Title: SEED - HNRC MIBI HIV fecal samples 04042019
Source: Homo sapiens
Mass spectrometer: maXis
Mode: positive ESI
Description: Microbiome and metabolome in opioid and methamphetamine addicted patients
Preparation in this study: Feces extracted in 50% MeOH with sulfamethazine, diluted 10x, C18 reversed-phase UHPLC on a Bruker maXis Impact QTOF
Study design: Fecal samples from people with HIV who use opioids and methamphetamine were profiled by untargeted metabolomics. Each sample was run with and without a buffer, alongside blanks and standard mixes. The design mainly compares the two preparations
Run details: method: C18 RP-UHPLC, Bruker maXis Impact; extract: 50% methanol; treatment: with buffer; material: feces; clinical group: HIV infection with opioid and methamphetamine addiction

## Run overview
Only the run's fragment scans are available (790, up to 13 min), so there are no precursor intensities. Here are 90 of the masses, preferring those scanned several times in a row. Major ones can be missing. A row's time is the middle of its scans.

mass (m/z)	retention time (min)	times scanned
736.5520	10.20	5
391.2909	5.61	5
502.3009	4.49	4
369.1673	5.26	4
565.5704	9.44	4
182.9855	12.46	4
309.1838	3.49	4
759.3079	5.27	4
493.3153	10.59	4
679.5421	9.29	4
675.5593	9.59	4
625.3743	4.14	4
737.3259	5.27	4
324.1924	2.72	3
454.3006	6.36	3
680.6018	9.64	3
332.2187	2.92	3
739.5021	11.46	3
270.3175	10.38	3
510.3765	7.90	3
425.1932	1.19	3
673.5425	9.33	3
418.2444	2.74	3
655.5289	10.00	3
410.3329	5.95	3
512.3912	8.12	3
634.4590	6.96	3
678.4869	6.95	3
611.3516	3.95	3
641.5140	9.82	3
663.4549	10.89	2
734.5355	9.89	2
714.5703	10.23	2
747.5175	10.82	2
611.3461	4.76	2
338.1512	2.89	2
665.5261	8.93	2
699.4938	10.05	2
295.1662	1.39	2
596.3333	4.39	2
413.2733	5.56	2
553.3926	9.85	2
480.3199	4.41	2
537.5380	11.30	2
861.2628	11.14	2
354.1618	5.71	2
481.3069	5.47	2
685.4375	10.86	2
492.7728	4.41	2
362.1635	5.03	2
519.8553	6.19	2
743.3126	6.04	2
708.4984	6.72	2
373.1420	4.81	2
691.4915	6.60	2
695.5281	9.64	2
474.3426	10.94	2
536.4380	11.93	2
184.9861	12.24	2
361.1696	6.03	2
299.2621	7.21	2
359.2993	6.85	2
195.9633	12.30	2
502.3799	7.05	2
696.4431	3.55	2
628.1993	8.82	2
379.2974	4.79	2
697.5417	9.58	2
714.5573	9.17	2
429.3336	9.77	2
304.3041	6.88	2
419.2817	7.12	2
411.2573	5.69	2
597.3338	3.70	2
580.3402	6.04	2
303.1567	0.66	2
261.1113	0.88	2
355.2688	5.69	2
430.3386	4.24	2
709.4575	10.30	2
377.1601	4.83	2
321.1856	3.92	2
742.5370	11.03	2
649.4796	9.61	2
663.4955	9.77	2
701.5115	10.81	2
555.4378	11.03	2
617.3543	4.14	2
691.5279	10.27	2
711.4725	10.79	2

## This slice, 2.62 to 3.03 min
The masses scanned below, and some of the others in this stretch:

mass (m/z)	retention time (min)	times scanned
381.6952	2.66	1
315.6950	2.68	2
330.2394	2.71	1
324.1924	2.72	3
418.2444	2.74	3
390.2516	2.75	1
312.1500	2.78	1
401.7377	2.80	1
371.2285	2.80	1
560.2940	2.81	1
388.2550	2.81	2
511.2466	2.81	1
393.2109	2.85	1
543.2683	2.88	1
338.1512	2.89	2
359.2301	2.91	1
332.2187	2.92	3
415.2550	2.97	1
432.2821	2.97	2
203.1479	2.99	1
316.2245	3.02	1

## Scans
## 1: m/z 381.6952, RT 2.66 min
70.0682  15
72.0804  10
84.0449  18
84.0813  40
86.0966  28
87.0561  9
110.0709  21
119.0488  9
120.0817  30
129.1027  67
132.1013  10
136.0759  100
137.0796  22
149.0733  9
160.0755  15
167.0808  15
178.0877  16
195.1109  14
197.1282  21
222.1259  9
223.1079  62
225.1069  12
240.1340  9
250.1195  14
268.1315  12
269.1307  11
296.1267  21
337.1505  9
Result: Fragments with one fitting formula: 120.0817 C8H10N+, 87.0561 C3H7N2O+, 86.0966 C5H12N+, 84.0813 C5H10N+, 84.0449 C4H6NO+, 72.0804 C4H10N+. Often a marker: 120.0817 (phenylalanine immonium), 86.0966 (leucine or isoleucine immonium), 84.0813 (lysine or pipecolate immonium); isomers are possible. No formula scored well. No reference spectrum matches.

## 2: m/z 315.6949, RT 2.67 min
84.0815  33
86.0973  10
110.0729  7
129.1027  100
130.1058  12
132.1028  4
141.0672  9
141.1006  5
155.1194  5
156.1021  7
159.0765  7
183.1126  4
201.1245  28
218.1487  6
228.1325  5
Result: Fragments with one fitting formula: 86.0973 C5H12N+, 84.0815 C5H10N+. Often a marker: 84.0815 (lysine or pipecolate immonium); isomers are possible. No formula scored well. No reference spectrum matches.

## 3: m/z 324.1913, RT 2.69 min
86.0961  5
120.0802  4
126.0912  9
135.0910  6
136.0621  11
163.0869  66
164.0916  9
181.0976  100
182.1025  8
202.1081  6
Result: Tentative composition C16H26N3O4+. A better scan would help confirm this. Estimated probability 0.68.
Peak assignments: 86.0961 = C5H12N+; 120.0802 = C8H10N+; 126.0912 = C7H12NO+; 135.0910 = C8H11N2+; 136.0621 = C4H10NO4+; 163.0869 = C9H11N2O+; 181.0976 = C9H13N2O2+; 202.1081 = C9H16NO4+

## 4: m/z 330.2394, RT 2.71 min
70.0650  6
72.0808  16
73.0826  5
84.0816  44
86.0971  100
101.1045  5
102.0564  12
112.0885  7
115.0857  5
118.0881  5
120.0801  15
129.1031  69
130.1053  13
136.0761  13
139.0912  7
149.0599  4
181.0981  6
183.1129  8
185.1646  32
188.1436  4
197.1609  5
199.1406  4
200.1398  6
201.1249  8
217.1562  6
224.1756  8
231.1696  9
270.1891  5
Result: Ion C16H32N3O4+, likely [M+H]+ of C16H31N3O4; structure open. Estimated probability 0.79.
Structure candidates for C16H31N3O4 [M+H]+, most likely first: Leu-Val-Val, CC(C)CC(N)C(=O)NC(C(=O)NC(C(=O)O)C(C)C)C(C)C (0.10); Ile-Val-Val, CCC(C)C(N)C(=O)NC(C(=O)NC(C(=O)O)C(C)C)C(C)C (0.10); Val-Ile-Val, CCC(C)C(NC(=O)C(N)C(C)C)C(=O)NC(C(=O)O)C(C)C (0.06); Val-Leu-Val, CC(C)CC(NC(=O)C(N)C(C)C)C(=O)NC(C(=O)O)C(C)C (0.05); none of these (0.69)
Peak assignments: 70.0650 = C4H8N+; 72.0808 = C4H10N+; 84.0816 = C5H10N+; 86.0971 = C5H12N+; 102.0564 = C4H8NO2+; 115.0857 = C5H11N2O+; 118.0881 = C5H12NO2+; 120.0801 = C8H10N+; 129.1031 = C6H13N2O+; 136.0761 = C8H10NO+; 149.0599 = C9H9O2+; 181.0981 = C9H13N2O2+; 183.1129 = C9H15N2O2+; 185.1646 = C10H21N2O+; 188.1436 = C13H18N+; 200.1398 = C9H18N3O2+; 201.1249 = C9H17N2O3+; 217.1562 = C10H21N2O3+; 224.1756 = C12H22N3O+; 231.1696 = C11H23N2O3+

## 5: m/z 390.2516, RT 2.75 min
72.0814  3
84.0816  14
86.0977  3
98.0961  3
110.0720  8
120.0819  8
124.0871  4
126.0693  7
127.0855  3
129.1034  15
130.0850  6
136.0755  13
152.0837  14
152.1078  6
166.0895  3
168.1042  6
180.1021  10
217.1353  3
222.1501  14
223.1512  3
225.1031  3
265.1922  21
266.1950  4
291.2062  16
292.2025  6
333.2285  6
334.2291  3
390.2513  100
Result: Fragments with one fitting formula: 120.0819 C8H10N+, 98.0961 C6H12N+, 86.0977 C5H12N+, 84.0816 C5H10N+, 72.0814 C4H10N+. Often a marker: 120.0819 (phenylalanine immonium), 86.0977 (leucine or isoleucine immonium), 84.0816 (lysine or pipecolate immonium); isomers are possible. No formula scored well. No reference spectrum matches.

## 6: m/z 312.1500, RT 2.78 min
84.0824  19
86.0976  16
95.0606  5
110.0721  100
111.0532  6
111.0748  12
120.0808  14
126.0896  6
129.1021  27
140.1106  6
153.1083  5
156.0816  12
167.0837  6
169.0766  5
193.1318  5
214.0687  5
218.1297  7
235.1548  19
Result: Fragments with one fitting formula: 156.0816 C11H10N+, 95.0606 C5H7N2+, 86.0976 C5H12N+, 84.0824 C5H10N+. Often a marker: 86.0976 (leucine or isoleucine immonium), 84.0824 (lysine or pipecolate immonium); isomers are possible. No formula scored well. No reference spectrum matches.

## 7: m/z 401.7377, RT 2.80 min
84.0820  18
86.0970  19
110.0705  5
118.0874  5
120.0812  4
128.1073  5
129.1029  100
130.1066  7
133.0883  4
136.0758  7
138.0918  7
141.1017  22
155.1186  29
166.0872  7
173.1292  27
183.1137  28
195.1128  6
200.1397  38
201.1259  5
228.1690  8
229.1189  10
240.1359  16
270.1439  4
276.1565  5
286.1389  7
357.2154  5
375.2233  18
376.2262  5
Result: Fragments with one fitting formula: 86.0970 C5H12N+, 84.0820 C5H10N+. Often a marker: 86.0970 (leucine or isoleucine immonium), 84.0820 (lysine or pipecolate immonium); isomers are possible. No formula scored well. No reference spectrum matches.

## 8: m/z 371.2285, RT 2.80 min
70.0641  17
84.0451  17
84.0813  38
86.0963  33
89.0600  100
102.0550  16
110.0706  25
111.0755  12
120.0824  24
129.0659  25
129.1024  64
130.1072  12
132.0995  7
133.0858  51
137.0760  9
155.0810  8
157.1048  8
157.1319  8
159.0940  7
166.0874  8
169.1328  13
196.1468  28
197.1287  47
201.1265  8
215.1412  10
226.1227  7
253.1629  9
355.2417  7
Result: Fragments with one fitting formula: 120.0824 C8H10N+, 102.0550 C4H8NO2+, 89.0600 C4H9O2+, 86.0963 C5H12N+, 84.0813 C5H10N+, 84.0451 C4H6NO+, 70.0641 C4H8N+. Often a marker: 120.0824 (phenylalanine immonium), 89.0600 (polyethylene glycol unit), 86.0963 (leucine or isoleucine immonium); isomers are possible. No formula scored well. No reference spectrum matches.

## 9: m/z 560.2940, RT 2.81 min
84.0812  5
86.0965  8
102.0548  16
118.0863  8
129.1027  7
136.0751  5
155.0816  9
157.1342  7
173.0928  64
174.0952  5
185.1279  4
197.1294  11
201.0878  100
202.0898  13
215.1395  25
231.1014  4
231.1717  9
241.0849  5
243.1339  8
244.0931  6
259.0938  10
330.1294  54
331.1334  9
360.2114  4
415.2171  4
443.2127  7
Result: Ion C24H42N5O10+, likely [M+H]+ of C24H41N5O10; structure open. Estimated probability 0.94.
Peak assignments: 84.0812 = C5H10N+; 86.0965 = C5H12N+; 102.0548 = C4H8NO2+; 118.0863 = C5H12NO2+; 129.1027 = C6H13N2O+; 155.0816 = C7H11N2O2+; 157.1342 = C8H17N2O+; 173.0928 = C7H13N2O3+; 197.1294 = C10H17N2O2+; 201.0878 = C8H13N2O4+; 215.1395 = C10H19N2O3+; 231.1717 = C11H23N2O3+; 244.0931 = C9H14N3O5+; 259.0938 = C10H15N2O6+; 443.2127 = C19H31N4O8+

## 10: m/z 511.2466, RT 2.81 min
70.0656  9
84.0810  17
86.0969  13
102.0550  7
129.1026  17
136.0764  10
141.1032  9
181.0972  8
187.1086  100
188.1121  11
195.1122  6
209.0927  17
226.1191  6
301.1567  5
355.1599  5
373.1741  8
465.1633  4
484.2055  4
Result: Fragments with one fitting formula: 102.0550 C4H8NO2+, 86.0969 C5H12N+, 84.0810 C5H10N+, 70.0656 C4H8N+. Often a marker: 84.0810 (lysine or pipecolate immonium); isomers are possible. No formula scored well. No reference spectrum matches.

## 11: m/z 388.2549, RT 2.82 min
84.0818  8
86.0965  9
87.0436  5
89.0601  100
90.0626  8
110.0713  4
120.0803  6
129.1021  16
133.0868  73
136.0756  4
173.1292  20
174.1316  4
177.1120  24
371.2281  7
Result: [M+NH4]+ of C16H34O9, probably Octaethylene glycol, OCCOCCOCCOCCOCCOCCOCCOCCO. Estimated probability 0.82. Likely class: Organooxygen compounds. A better scan would help confirm this.
Structure candidates for C16H34O9 [M+NH4]+, most likely first: Octaethylene glycol, OCCOCCOCCOCCOCCOCCOCCOCCO (0.82); none of these (0.18)
Peak assignments: 87.0436 = C4H7O2+; 89.0601 = C4H9O2+ from *CCOCCO; 133.0868 = C6H13O3+ from *CCOCCOCCO; 177.1120 = C8H17O4+ from *CCOCCOCCOCCO; 371.2281 = C16H35O9+

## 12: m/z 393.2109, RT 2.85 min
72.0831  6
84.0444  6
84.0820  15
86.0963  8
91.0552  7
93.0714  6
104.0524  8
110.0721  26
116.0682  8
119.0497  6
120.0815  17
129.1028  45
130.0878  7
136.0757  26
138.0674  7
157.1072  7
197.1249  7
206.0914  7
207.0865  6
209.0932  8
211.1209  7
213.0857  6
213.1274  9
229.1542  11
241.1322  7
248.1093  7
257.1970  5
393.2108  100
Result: Comes out with scan 11, and the two masses fit one molecule, C16H34O9, as [M+NH4]+ there and [M+Na]+ here. Without that clue: Fragments with one fitting formula: 130.0878 C6H12NO2+, 120.0815 C8H10N+, 93.0714 C7H9+, 91.0552 C7H7+, 86.0963 C5H12N+, 84.0820 C5H10N+. Often a marker: 120.0815 (phenylalanine immonium), 86.0963 (leucine or isoleucine immonium), 84.0820 (lysine or pipecolate immonium); isomers are possible. No formula scored well. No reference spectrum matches.

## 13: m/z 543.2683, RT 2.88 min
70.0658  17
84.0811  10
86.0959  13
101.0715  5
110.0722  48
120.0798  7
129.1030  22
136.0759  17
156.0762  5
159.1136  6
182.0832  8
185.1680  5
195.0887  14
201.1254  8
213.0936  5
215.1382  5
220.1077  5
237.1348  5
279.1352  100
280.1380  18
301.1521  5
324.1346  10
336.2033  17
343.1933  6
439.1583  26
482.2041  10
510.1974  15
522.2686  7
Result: Tentative composition C24H39N4O10+. This ion alone may not settle the call. Estimated probability 0.82.
Peak assignments: 70.0658 = C4H8N+; 84.0811 = C5H10N+; 86.0959 = C5H12N+; 101.0715 = C4H9N2O+; 110.0722 = C5H8N3+; 129.1030 = C6H13N2O+; 136.0759 = C8H10NO+; 156.0762 = C6H10N3O2+; 159.1136 = C7H15N2O2+; 182.0832 = C9H12NO3+; 201.1254 = C9H17N2O3+; 213.0936 = C14H13O2+; 215.1382 = C10H19N2O3+; 220.1077 = C11H14N3O2+; 279.1352 = C14H19N2O4+; 336.2033 = C15H30NO7+; 343.1933 = C21H27O4+; 439.1583 = C21H27O10+; 482.2041 = C23H32NO10+

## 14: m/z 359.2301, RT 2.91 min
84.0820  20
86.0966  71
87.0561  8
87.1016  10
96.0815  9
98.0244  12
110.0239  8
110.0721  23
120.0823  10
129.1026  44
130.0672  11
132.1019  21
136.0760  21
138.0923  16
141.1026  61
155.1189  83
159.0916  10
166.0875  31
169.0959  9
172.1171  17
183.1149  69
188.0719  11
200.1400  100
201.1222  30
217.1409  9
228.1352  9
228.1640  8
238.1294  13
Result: [M+H]+ of C16H30N4O5; a weak lead is Asn-Ile-Leu, CCC(C)C(NC(=O)C(N)CC(N)=O)C(=O)NC(CC(C)C)C(=O)O or something close to it. Estimated probability 0.52. Likely class: Polypeptides.
Peak assignments: 84.0820 = C5H10N+; 86.0966 = C5H12N+; 87.0561 = C3H7N2O+; 96.0815 = C6H10N+; 98.0244 = C4H4NO2+; 110.0239 = C5H4NO2+; 110.0721 = C5H8N3+; 120.0823 = C8H10N+; 129.1026 = C6H13N2O+; 132.1019 = C6H14NO2+; 136.0760 = C8H10NO+; 138.0923 = C8H12NO+; 141.1026 = C7H13N2O+; 155.1189 = C8H15N2O+; 159.0916 = C10H11N2+; 166.0875 = C9H12NO2+; 183.1149 = C9H15N2O2+; 188.0719 = C11H10NO2+; 200.1400 = C9H18N3O2+; 228.1352 = C10H18N3O3+

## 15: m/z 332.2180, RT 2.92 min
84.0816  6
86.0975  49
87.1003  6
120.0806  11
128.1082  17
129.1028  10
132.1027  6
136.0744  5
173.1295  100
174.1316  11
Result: Ion C15H30N3O5+, likely [M+H]+ of C15H29N3O5; structure open. Estimated probability 0.94. Likely class: Carboxylic acids and derivatives.
Structure candidates for C15H29N3O5 [M+H]+, most likely first: Ser-Ile-Ile, CCC(C)C(NC(=O)C(NC(=O)C(N)CO)C(C)CC)C(=O)O (0.16); Ser-Ile-Leu, CCC(C)C(NC(=O)C(N)CO)C(=O)NC(CC(C)C)C(=O)O (0.10); Ser-Leu-Leu, CC(C)CC(NC(=O)C(CC(C)C)NC(=O)C(N)CO)C(=O)O (0.04); Ser-Leu-Ile, CCC(C)C(NC(=O)C(CC(C)C)NC(=O)C(N)CO)C(=O)O (0.04); none of these (0.66)
Peak assignments: 84.0816 = C5H10N+; 86.0975 = C5H12N+; 120.0806 = C8H10N+; 128.1082 = C7H14NO+; 129.1028 = C6H13N2O+; 132.1027 = C6H14NO2+; 173.1295 = C8H17N2O2+

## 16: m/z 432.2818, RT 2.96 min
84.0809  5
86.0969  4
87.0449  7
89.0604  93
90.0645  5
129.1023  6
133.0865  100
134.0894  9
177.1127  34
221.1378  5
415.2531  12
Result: [M+NH4]+ of C18H38O10, probably Nonaethylene glycol, OCCOCCOCCOCCOCCOCCOCCOCCOCCO. Estimated probability 0.86. Likely class: Organooxygen compounds.
Structure candidates for C18H38O10 [M+NH4]+, most likely first: Nonaethylene glycol, OCCOCCOCCOCCOCCOCCOCCOCCOCCO (0.86); none of these (0.14)
Peak assignments: 87.0449 = C4H7O2+; 89.0604 = C4H9O2+ from *CCOCCO; 133.0865 = C6H13O3+ from *CCOCCOCCO; 177.1127 = C8H17O4+ from *CCOCCOCCOCCO; 221.1378 = C10H21O5+ from *CCOCCOCCOCCOCCO; 415.2531 = C18H39O10+

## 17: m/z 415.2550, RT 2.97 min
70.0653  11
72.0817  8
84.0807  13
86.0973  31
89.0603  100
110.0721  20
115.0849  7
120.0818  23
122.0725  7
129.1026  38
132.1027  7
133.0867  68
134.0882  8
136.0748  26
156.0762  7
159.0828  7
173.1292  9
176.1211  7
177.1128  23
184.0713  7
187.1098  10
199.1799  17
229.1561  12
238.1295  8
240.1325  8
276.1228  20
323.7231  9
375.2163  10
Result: Comes out with scan 16, and together they fit one molecule, C18H38O10, as [M+NH4]+ there and [M+H]+ here. From this scan alone: Fragments with one fitting formula: 120.0818 C8H10N+, 89.0603 C4H9O2+, 86.0973 C5H12N+, 84.0807 C5H10N+, 72.0817 C4H10N+, 70.0653 C4H8N+. Often a marker: 120.0818 (phenylalanine immonium), 89.0603 (polyethylene glycol unit); isomers are possible. No formula scored well. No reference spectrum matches.

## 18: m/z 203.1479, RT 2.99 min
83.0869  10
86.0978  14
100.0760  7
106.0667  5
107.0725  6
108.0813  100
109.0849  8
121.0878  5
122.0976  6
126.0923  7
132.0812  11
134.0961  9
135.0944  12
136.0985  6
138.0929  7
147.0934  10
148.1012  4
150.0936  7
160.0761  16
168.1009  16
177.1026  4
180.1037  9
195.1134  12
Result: Fragments with one fitting formula: 83.0869 C6H11+. No formula scored well. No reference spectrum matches.

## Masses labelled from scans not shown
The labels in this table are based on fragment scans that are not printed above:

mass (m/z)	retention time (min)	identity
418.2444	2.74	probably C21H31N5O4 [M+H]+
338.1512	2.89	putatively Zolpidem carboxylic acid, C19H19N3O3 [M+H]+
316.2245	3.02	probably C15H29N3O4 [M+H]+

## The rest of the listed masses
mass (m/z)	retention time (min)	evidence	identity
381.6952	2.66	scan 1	unassigned
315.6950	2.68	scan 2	unassigned
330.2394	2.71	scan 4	probably C16H31N3O4 [M+H]+
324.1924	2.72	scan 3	tentatively C16H26N3O4+
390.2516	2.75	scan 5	unassigned
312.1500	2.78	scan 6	unassigned
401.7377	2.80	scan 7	unassigned
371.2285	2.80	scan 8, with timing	probably [M+H]+ of the molecule that gives 388.2550 (likely Octaethylene glycol), usually a lab contaminant
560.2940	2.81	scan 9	probably C24H41N5O10 [M+H]+
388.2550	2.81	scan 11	likely Octaethylene glycol, C16H34O9 [M+NH4]+, usually a lab contaminant
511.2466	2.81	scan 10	unassigned
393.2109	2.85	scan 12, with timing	probably [M+Na]+ of the molecule that gives 388.2550 (likely Octaethylene glycol), usually a lab contaminant
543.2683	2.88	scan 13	tentatively C24H39N4O10+
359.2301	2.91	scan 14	tentatively Asn-Ile-Leu or an isomer, C16H30N4O5 [M+H]+
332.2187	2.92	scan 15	probably C15H29N3O5 [M+H]+
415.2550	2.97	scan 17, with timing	probably [M+H]+ of the molecule that gives 432.2821 (likely Nonaethylene glycol), usually a lab contaminant
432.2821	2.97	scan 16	likely Nonaethylene glycol, C18H38O10 [M+NH4]+, usually a lab contaminant
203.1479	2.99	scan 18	unassigned

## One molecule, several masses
- At 2.81 min, 3 masses probably come from one molecule, likely Octaethylene glycol (C16H34O9), usually a lab contaminant: 388.2550 [M+NH4]+, 371.2285 [M+H]+ and 393.2109 [M+Na]+.
- At 2.97 min, 2 masses probably come from one molecule, likely Nonaethylene glycol (C18H38O10), usually a lab contaminant: 432.2821 [M+NH4]+ and 415.2550 [M+H]+.